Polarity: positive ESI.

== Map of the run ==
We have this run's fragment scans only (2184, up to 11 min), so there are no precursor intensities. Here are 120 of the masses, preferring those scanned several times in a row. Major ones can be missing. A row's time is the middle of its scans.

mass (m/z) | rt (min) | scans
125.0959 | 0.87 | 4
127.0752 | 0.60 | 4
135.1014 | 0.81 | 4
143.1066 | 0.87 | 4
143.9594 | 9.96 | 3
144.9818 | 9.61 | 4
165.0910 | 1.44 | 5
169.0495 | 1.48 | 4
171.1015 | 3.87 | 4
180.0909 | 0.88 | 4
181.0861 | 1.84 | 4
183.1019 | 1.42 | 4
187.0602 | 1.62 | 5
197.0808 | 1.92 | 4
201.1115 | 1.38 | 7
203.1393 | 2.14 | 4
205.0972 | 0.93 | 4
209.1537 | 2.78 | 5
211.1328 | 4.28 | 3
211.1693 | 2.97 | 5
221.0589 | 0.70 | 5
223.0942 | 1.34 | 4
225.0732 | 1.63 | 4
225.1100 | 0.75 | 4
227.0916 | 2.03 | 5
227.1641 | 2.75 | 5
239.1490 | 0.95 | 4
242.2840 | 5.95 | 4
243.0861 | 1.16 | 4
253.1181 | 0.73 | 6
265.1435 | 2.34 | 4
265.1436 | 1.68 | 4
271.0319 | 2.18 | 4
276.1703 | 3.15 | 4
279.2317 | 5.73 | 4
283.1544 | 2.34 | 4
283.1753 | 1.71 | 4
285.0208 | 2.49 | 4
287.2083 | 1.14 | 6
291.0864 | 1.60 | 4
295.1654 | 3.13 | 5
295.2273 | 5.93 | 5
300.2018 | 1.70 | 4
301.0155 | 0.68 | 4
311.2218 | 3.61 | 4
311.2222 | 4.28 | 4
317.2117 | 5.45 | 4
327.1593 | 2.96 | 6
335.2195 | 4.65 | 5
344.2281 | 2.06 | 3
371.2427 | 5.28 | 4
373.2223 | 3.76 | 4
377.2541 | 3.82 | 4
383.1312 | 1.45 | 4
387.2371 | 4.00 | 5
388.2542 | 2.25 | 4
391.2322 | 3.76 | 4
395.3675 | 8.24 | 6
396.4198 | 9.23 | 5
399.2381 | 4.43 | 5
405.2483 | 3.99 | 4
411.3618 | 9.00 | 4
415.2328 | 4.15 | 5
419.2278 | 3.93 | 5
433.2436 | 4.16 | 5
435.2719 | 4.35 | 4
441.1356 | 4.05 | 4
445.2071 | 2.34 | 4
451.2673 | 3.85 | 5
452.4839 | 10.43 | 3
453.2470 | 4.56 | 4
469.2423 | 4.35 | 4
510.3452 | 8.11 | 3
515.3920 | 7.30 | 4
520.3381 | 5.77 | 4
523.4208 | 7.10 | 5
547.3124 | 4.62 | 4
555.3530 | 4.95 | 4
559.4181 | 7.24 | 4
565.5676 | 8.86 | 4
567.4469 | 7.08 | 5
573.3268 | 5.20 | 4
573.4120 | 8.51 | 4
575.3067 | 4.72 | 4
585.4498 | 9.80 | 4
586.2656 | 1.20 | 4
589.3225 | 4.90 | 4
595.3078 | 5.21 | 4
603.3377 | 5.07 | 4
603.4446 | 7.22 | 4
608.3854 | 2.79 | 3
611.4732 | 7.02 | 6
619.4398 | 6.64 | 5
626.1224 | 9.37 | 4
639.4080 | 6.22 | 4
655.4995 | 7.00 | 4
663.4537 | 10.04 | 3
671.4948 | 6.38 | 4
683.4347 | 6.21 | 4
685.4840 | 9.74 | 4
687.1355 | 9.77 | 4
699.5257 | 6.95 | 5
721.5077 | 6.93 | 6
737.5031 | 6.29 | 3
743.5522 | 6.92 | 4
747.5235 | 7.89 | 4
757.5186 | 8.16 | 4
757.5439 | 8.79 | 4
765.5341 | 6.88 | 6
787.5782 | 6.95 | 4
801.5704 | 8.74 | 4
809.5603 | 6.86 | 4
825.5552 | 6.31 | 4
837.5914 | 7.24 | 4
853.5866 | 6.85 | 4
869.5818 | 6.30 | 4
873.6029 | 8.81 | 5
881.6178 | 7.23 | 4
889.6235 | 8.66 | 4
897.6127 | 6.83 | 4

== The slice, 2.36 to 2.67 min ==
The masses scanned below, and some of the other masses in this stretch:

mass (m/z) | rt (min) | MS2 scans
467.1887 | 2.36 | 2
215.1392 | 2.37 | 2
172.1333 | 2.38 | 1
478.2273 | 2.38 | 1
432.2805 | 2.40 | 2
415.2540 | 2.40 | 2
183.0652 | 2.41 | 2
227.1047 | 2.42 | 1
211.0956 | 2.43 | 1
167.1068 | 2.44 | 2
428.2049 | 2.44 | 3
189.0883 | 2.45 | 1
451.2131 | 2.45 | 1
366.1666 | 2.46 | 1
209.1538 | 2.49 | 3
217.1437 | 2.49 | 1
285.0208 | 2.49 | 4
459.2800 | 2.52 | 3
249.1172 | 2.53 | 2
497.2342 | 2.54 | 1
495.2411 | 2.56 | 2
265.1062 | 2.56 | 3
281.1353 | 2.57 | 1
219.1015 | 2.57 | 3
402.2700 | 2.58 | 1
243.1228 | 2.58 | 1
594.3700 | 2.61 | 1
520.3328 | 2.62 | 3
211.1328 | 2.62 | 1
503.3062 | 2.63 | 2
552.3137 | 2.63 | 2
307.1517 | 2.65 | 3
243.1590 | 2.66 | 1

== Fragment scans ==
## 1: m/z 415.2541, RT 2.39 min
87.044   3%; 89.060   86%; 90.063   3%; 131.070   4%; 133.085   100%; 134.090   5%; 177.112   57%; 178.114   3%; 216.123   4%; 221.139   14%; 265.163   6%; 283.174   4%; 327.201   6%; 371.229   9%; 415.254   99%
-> [M+H]+ of Nonaethylene glycol (C18H38O10); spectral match. OCCOCCOCCOCCOCCOCCOCCOCCOCCO. Class: Organic oxygen compounds > Organooxygen compounds.
Assigned peaks: 415.254 C18H39O10+ precursor | 327.201 C14H31O8+ (piece *OCCOCCOCCOCCOCCOCCOCCO) | 283.174 C12H27O7+ (piece *OCCOCCOCCOCCOCCOCCO) | 177.112 C8H17O4+ (piece *CCOCCOCCOCCO) | 133.085 C6H13O3+ (piece *CCOCCOCCO) | 131.070 C6H11O3+ | 89.060 C4H9O2+ (piece *CCOCCO) | 87.044 C4H7O2+

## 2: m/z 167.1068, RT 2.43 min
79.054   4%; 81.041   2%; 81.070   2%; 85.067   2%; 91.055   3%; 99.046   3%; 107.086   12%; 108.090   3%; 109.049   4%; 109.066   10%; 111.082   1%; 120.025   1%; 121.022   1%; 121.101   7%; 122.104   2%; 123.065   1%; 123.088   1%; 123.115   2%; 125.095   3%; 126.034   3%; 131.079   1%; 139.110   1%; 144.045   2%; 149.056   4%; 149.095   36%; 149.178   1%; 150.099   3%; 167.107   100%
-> Ion C10H15O2+, likely [M+H]+ of C10H14O2; structure open. Confidence 0.90.
Structure candidates for C10H14O2 [M+H]+, most likely first: Camphorquinone, CC12CCC(C(=O)C1=O)C2(C)C (0.47) | (5,5-dimethylcyclohexa-1,3-dien-1-yl) acetate, CC(=O)OC1=CC=CC(C)(C)C1 (0.06) | Oxocamphor, CC1(C)C2CCC1(C=O)C(=O)C2 (0.05) | 2-cyclopentyl-2-methylfuran-3-one, CC1(C2CCCC2)OC=CC1=O (0.04) | something else (0.38)
Assigned peaks: 167.107 C10H15O2+ precursor | 149.095 C10H13O+ (H2O lost) | 125.095 C8H13O+ (C2H2O lost) | 121.101 C9H13+ (CH2O2 lost) | 107.086 C8H11+ (C2H4O2 lost) | 91.055 C7H7+ (C3H8O2 lost) | 81.070 C6H9+ (C4H6O2 lost) | 79.054 C6H7+ (C4H8O2 lost)

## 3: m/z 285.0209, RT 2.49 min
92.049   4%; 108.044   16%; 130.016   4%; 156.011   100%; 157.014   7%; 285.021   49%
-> Sulfachloropyridazine, Nc1ccc(S(=O)(=O)Nc2ccc(Cl)nn2)cc1; C10H9ClN4O2S, [M+H]+. No standard was run. Confidence 0.91.
Structure candidates for C10H9ClN4O2S [M+H]+, most likely first: Sulfachloropyridazine, Nc1ccc(S(=O)(=O)Nc2ccc(Cl)nn2)cc1 (0.91) | Sulfaclozine, Nc1ccc(S(=O)(=O)Nc2cncc(Cl)n2)cc1 (0.04) | something else (0.05)
Assigned peaks: 285.021 C10H10ClN4O2S+ precursor | 156.011 C6H6NO2S+ (piece *S(=O)(=O)c1ccc(N)cc1) | 108.044 C6H6NO+

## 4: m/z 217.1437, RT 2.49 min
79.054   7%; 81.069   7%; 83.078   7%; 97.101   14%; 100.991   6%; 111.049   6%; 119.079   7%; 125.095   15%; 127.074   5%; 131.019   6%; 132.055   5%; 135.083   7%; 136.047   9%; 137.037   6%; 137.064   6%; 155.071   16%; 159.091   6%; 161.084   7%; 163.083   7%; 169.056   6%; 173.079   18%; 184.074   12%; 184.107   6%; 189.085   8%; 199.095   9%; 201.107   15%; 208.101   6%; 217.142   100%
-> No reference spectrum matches. Formula: undetermined. Fragments with one fitting formula: 159.091 C10H11N2+, 97.101 C7H13+. Possible markers: 159.091 (tryptophan immonium).

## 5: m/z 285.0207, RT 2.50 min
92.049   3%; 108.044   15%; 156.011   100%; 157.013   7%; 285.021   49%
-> Sulfachloropyridazine, Nc1ccc(S(=O)(=O)Nc2ccc(Cl)nn2)cc1; C10H9ClN4O2S, [M+H]+. No standard was run. Confidence 0.91. Likely class: Benzene and substituted derivatives.
Structure candidates for C10H9ClN4O2S [M+H]+, most likely first: Sulfachloropyridazine, Nc1ccc(S(=O)(=O)Nc2ccc(Cl)nn2)cc1 (0.91) | Sulfaclozine, Nc1ccc(S(=O)(=O)Nc2cncc(Cl)n2)cc1 (0.04) | something else (0.05)
Assigned peaks: 285.021 C10H10ClN4O2S+ precursor | 156.011 C6H6NO2S+ (piece *S(=O)(=O)c1ccc(N)cc1) | 108.044 C6H6NO+

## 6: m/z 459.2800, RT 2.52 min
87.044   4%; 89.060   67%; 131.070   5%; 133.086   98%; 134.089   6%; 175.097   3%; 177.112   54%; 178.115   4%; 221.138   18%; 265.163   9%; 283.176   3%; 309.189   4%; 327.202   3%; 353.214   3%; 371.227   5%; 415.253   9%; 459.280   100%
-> [M+H]+ of decaethylene glycol (C20H42O11); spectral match. OCCOCCOCCOCCOCCOCCOCCOCCOCCOCCO.
Assigned peaks: 459.280 C20H43O11+ precursor | 415.253 C18H39O10+ (C2H4O lost) | 371.227 C16H35O9+ (piece *OCCOCCOCCOCCOCCOCCOCCOCCO) | 327.202 C14H31O8+ (piece *OCCOCCOCCOCCOCCOCCOCCO) | 283.176 C12H27O7+ (piece *OCCOCCOCCOCCOCCOCCO) | 221.138 C10H21O5+ (piece *CCOCCOCCOCCOCCO) | 177.112 C8H17O4+ (piece *CCOCCOCCOCCO) | 175.097 C8H15O4+ | 133.086 C6H13O3+ (piece *CCOCCOCCO) | 131.070 C6H11O3+ | 89.060 C4H9O2+ (piece *CCOCCO) | 87.044 C4H7O2+

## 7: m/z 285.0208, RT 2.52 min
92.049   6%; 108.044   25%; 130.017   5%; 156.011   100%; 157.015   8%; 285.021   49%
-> Sulfachloropyridazine, Nc1ccc(S(=O)(=O)Nc2ccc(Cl)nn2)cc1; C10H9ClN4O2S, [M+H]+. No standard was run. Confidence 0.91. Likely class: Benzene and substituted derivatives.
Structure candidates for C10H9ClN4O2S [M+H]+, most likely first: Sulfachloropyridazine, Nc1ccc(S(=O)(=O)Nc2ccc(Cl)nn2)cc1 (0.91) | Sulfaclozine, Nc1ccc(S(=O)(=O)Nc2cncc(Cl)n2)cc1 (0.04) | something else (0.05)
Assigned peaks: 285.021 C10H10ClN4O2S+ precursor | 156.011 C6H6NO2S+ (piece *S(=O)(=O)c1ccc(N)cc1) | 130.017 C4H5ClN3+ (piece *Nc1ccc(Cl)nn1) | 108.044 C6H6NO+ | 92.049 C6H6N+ (piece *c1ccc(N)cc1)

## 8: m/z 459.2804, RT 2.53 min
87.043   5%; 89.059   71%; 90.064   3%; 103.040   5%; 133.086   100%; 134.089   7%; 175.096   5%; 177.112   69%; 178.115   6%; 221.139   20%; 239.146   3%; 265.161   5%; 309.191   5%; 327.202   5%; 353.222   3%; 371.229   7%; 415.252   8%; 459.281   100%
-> Neutral formula C20H42O11 ([M+H]+); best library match decaethylene glycol, SMILES O(CCO)CCOCCOCCOCCOCCOCCOCCOCCOCCO. Isomers are not excluded.
Assigned peaks: 459.281 C20H43O11+ precursor | 327.202 C14H31O8+ (piece *OCCOCCOCCOCCOCCOCCOCCO) | 221.139 C10H21O5+ (piece *CCOCCOCCOCCOCCO) | 177.112 C8H17O4+ (piece *CCOCCOCCOCCO) | 175.096 C8H15O4+ | 133.086 C6H13O3+ (piece *CCOCCOCCO) | 89.059 C4H9O2+ (piece *CCOCCO) | 87.043 C4H7O2+

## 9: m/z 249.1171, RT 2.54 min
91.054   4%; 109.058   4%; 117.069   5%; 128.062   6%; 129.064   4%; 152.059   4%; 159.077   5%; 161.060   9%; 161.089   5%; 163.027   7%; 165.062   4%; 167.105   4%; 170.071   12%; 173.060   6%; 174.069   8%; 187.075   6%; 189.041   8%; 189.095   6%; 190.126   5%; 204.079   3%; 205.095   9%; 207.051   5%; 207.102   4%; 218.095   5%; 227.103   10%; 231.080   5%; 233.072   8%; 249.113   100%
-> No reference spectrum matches. Formula: undetermined. Mass differences fit C2H4O2 to 189.095.

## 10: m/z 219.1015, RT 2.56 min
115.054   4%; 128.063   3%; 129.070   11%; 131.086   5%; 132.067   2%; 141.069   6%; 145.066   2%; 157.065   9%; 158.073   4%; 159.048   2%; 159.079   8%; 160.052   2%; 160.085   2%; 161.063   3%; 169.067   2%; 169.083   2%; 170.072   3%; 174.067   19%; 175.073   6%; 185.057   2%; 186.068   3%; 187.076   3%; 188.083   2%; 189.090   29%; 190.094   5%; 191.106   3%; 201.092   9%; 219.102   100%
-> Ion formula C13H15O3+; adduct and structure open. Confidence 1.00.
Assigned peaks: 219.102 C13H15O3+ precursor | 191.106 C12H15O2+ (CO lost) | 189.090 C12H13O2+ (CH2O lost) | 187.076 C12H11O2+ (CH4O lost) | 174.067 C11H10O2+• | 170.072 C12H10O+• | 158.073 C11H10O+• | 157.065 C11H9O+ (C2H6O2 lost) | 141.069 C11H9+ (C2H6O3 lost) | 131.086 C10H11+ (C3H4O3 lost) | 129.070 C10H9+ (C3H6O3 lost) | 128.063 C10H8+• | 115.054 C9H7+

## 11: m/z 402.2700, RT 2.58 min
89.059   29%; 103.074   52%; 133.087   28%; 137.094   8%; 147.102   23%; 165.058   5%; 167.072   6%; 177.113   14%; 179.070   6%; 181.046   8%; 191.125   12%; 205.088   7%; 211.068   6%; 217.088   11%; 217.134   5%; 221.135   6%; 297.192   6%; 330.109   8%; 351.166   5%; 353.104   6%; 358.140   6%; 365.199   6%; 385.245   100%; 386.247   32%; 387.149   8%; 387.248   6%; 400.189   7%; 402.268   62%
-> Tentative composition C17H40NO9+. Another ion of the same compound would help confirm this.

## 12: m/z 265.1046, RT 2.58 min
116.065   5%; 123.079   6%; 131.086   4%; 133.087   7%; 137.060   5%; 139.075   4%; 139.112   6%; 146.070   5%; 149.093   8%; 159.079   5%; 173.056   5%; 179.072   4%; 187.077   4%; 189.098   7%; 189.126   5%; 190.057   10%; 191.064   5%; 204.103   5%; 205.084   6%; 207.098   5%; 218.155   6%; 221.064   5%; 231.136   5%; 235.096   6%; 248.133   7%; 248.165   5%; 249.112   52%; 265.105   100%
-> Tentative composition C12H18NaO5+. This scan alone may not settle the call.

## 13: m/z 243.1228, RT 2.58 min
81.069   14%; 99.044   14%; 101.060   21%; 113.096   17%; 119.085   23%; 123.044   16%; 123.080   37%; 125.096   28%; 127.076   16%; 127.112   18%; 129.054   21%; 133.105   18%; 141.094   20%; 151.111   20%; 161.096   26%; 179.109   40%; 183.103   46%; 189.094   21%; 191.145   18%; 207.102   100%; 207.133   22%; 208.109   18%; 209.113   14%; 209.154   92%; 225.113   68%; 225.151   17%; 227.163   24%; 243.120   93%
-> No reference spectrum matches. Formula: undetermined. Mass differences fit H2O to 225.113, 2 H2O to 207.102, C2H4O2 to 183.103, C6H10O5 to 81.069. Fragments with one fitting formula: 129.054 C6H9O3+, 127.076 C7H11O2+, 125.096 C8H13O+, 123.080 C8H11O+, 123.044 C7H7O2+, 119.085 C9H11+, 113.096 C7H13O+, 101.060 C5H9O2+, 99.044 C5H7O2+, 81.069 C6H9+.

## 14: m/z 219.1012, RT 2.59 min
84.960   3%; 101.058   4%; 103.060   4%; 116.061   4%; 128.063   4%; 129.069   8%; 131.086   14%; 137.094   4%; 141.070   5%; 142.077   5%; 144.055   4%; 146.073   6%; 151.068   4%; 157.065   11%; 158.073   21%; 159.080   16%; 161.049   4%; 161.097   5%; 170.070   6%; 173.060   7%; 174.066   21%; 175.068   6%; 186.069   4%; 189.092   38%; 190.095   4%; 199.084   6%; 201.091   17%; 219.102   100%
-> Ion C13H15O3+, likely [M+H]+ of C13H14O3; structure open. Confidence 0.78.
Assigned peaks: 219.102 C13H15O3+ precursor | 201.091 C13H13O2+ (H2O lost) | 189.092 C12H13O2+ (CH2O lost) | 173.060 C11H9O2+ (C2H6O lost) | 159.080 C11H11O+ (C2H4O2 lost) | 158.073 C11H10O+• | 157.065 C11H9O+ (C2H6O2 lost) | 146.073 C10H10O+• | 142.077 C11H10+• | 141.070 C11H9+ (C2H6O3 lost) | 131.086 C10H11+ (C3H4O3 lost) | 129.069 C10H9+ (C3H6O3 lost)

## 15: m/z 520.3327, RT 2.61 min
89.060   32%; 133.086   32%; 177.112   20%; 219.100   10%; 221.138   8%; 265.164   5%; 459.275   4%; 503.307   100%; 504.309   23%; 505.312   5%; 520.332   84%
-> [M+NH4]+ of C22H46O12, probably undecaethylene glycol, OCCOCCOCCOCCOCCOCCOCCOCCOCCOCCOCCO. Confidence 0.86. Likely class: Organooxygen compounds.
Structure candidates for C22H46O12 [M+NH4]+, most likely first: undecaethylene glycol, OCCOCCOCCOCCOCCOCCOCCOCCOCCOCCOCCO (0.86) | something else (0.14)
Assigned peaks: 520.332 C22H50NO12+ precursor | 503.307 C22H47O12+ (NH3 lost) | 265.164 C12H25O6+ (piece *CCOCCOCCOCCOCCOCCO) | 221.138 C10H21O5+ (piece *CCOCCOCCOCCOCCO) | 219.100 C13H15O3+ | 177.112 C8H17O4+ (piece *CCOCCOCCOCCO) | 133.086 C6H13O3+ (piece *CCOCCOCCO) | 89.060 C4H9O2+ (piece *CCOCCO)

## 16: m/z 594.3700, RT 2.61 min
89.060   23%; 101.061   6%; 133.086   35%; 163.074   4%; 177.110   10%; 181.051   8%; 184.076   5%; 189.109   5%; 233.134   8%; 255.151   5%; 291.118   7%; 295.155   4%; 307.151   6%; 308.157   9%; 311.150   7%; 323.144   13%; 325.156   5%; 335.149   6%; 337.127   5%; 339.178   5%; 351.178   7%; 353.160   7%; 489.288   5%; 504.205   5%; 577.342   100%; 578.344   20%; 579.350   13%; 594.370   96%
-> Ion C25H56NO14+, likely [M+NH4]+ of C25H52O14; structure open. Confidence 0.89. Likely class: Glycerolipids. This scan alone may not settle the call.
Assigned peaks: 594.370 C25H56NO14+ precursor | 577.342 C25H53O14+ (NH3 lost) | 184.076 C12H10NO+ | 163.074 C10H11O2+ | 133.086 C6H13O3+ | 89.060 C4H9O2+

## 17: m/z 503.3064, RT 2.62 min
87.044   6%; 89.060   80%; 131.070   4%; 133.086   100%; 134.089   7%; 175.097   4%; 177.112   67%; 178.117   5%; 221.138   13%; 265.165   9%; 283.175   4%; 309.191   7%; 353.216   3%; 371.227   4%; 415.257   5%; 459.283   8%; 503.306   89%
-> Elutes with scan 15, and the two masses fit one molecule, C22H46O12, as [M+NH4]+ there and [M+H]+ here. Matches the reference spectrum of undecaethylene glycol. Formula C22H46O12, ion [M+H]+, structure OCCOCCOCCOCCOCCOCCOCCOCCOCCOCCOCCO. Belongs to Organooxygen compounds.
Assigned peaks: 503.306 C22H47O12+ precursor | 283.175 C12H27O7+ (piece *OCCOCCOCCOCCOCCOCCO) | 221.138 C10H21O5+ (piece *CCOCCOCCOCCOCCO) | 177.112 C8H17O4+ (piece *CCOCCOCCOCCO) | 175.097 C8H15O4+ | 133.086 C6H13O3+ (piece *CCOCCOCCO) | 131.070 C6H11O3+ | 89.060 C4H9O2+ (piece *CCOCCO) | 87.044 C4H7O2+

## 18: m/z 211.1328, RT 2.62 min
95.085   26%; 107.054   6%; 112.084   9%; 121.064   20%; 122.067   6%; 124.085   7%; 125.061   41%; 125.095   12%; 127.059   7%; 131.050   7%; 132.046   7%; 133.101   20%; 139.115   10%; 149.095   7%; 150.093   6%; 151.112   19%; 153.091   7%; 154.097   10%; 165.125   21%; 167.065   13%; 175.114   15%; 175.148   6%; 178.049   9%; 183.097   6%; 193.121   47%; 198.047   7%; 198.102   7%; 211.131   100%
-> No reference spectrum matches. Formula: undetermined. Mass differences fit H2O to 193.121, C2H4O2 to 151.112. Fragments with one fitting formula: 154.097 C7H12N3O+, 153.091 C9H13O2+, 149.095 C10H13O+, 133.101 C10H13+, 121.064 C8H9O+, 95.085 C7H11+.

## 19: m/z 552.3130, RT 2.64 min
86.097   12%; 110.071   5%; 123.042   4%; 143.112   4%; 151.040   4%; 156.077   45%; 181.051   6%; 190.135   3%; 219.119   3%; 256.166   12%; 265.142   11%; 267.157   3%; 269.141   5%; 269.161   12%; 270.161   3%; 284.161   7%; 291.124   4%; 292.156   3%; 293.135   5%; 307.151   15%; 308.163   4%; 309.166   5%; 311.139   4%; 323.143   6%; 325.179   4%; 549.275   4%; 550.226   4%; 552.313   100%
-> Tentative composition C25H42N7O7+. This scan alone may not settle the call. Confidence 0.76.
Assigned peaks: 552.313 C25H42N7O7+ precursor | 307.151 C13H19N6O3+ | 292.156 C17H18N5+ | 291.124 C17H15N4O+ | 269.161 C12H21N4O3+ | 269.141 C17H19NO2+• | 265.142 C13H19N3O3+• | 256.166 C12H22N3O3+ | 190.135 C11H16N3+ | 156.077 C6H10N3O2+ | 110.071 C5H8N3+ | 86.097 C5H12N+

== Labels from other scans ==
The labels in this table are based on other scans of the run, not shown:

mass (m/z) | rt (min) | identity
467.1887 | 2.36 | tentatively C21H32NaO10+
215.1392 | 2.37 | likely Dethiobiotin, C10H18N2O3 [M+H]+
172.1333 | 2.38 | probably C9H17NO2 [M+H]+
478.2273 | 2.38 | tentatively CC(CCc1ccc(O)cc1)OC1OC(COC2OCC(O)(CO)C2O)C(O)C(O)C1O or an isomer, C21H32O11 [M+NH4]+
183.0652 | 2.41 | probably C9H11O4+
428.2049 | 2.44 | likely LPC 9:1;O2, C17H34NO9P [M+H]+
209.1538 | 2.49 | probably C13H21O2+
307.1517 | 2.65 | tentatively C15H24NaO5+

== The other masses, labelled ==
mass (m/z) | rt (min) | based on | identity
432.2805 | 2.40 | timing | probably [M+NH4]+ of the molecule that gives 415.2540 (putatively Nonaethylene glycol), usually a lab contaminant
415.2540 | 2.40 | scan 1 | putatively Nonaethylene glycol, C18H38O10 [M+H]+, usually a lab contaminant
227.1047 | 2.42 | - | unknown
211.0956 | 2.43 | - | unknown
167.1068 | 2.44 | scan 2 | probably C10H14O2 [M+H]+
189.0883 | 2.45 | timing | probably [M+Na]+ of the molecule that gives 167.1068 (C10H14O2)
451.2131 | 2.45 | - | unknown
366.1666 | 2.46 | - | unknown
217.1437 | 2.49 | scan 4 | unknown
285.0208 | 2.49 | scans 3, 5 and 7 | Sulfachloropyridazine, C10H9ClN4O2S [M+H]+, often an added standard
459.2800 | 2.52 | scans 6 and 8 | putatively decaethylene glycol, C20H42O11 [M+H]+, usually a lab contaminant
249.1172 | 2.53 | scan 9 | unknown
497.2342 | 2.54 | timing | probably [M+K]+ of the molecule that gives 459.2800 (putatively decaethylene glycol), usually a lab contaminant
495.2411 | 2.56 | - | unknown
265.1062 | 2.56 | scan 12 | tentatively C12H18NaO5+
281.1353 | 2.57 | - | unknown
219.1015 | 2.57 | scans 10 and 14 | probably C13H14O3 [M+H]+
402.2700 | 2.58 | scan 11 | tentatively C17H40NO9+
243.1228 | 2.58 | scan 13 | unknown
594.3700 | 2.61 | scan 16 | probably C25H52O14 [M+NH4]+
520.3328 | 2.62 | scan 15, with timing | probably [M+NH4]+ of the molecule that gives 503.3062 (putatively undecaethylene glycol), usually a lab contaminant
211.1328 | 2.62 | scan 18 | unknown
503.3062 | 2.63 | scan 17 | putatively undecaethylene glycol, C22H46O12 [M+H]+, usually a lab contaminant
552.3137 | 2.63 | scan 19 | tentatively C25H42N7O7+
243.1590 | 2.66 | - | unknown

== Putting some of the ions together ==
- At 2.40 min, 2 masses probably come from one molecule, putatively Nonaethylene glycol (C18H38O10), usually a lab contaminant: 415.2540 [M+H]+ and 432.2805 [M+NH4]+.
- At 2.44 min, 2 masses probably come from one molecule, C10H14O2: 167.1068 [M+H]+ and 189.0883 [M+Na]+.
- At 2.52 min, 2 masses probably come from one molecule, putatively decaethylene glycol (C20H42O11), usually a lab contaminant: 459.2800 [M+H]+ and 497.2342 [M+K]+.
- At 2.63 min, 2 masses probably come from one molecule, putatively undecaethylene glycol (C22H46O12), usually a lab contaminant: 503.3062 [M+H]+ and 520.3328 [M+NH4]+.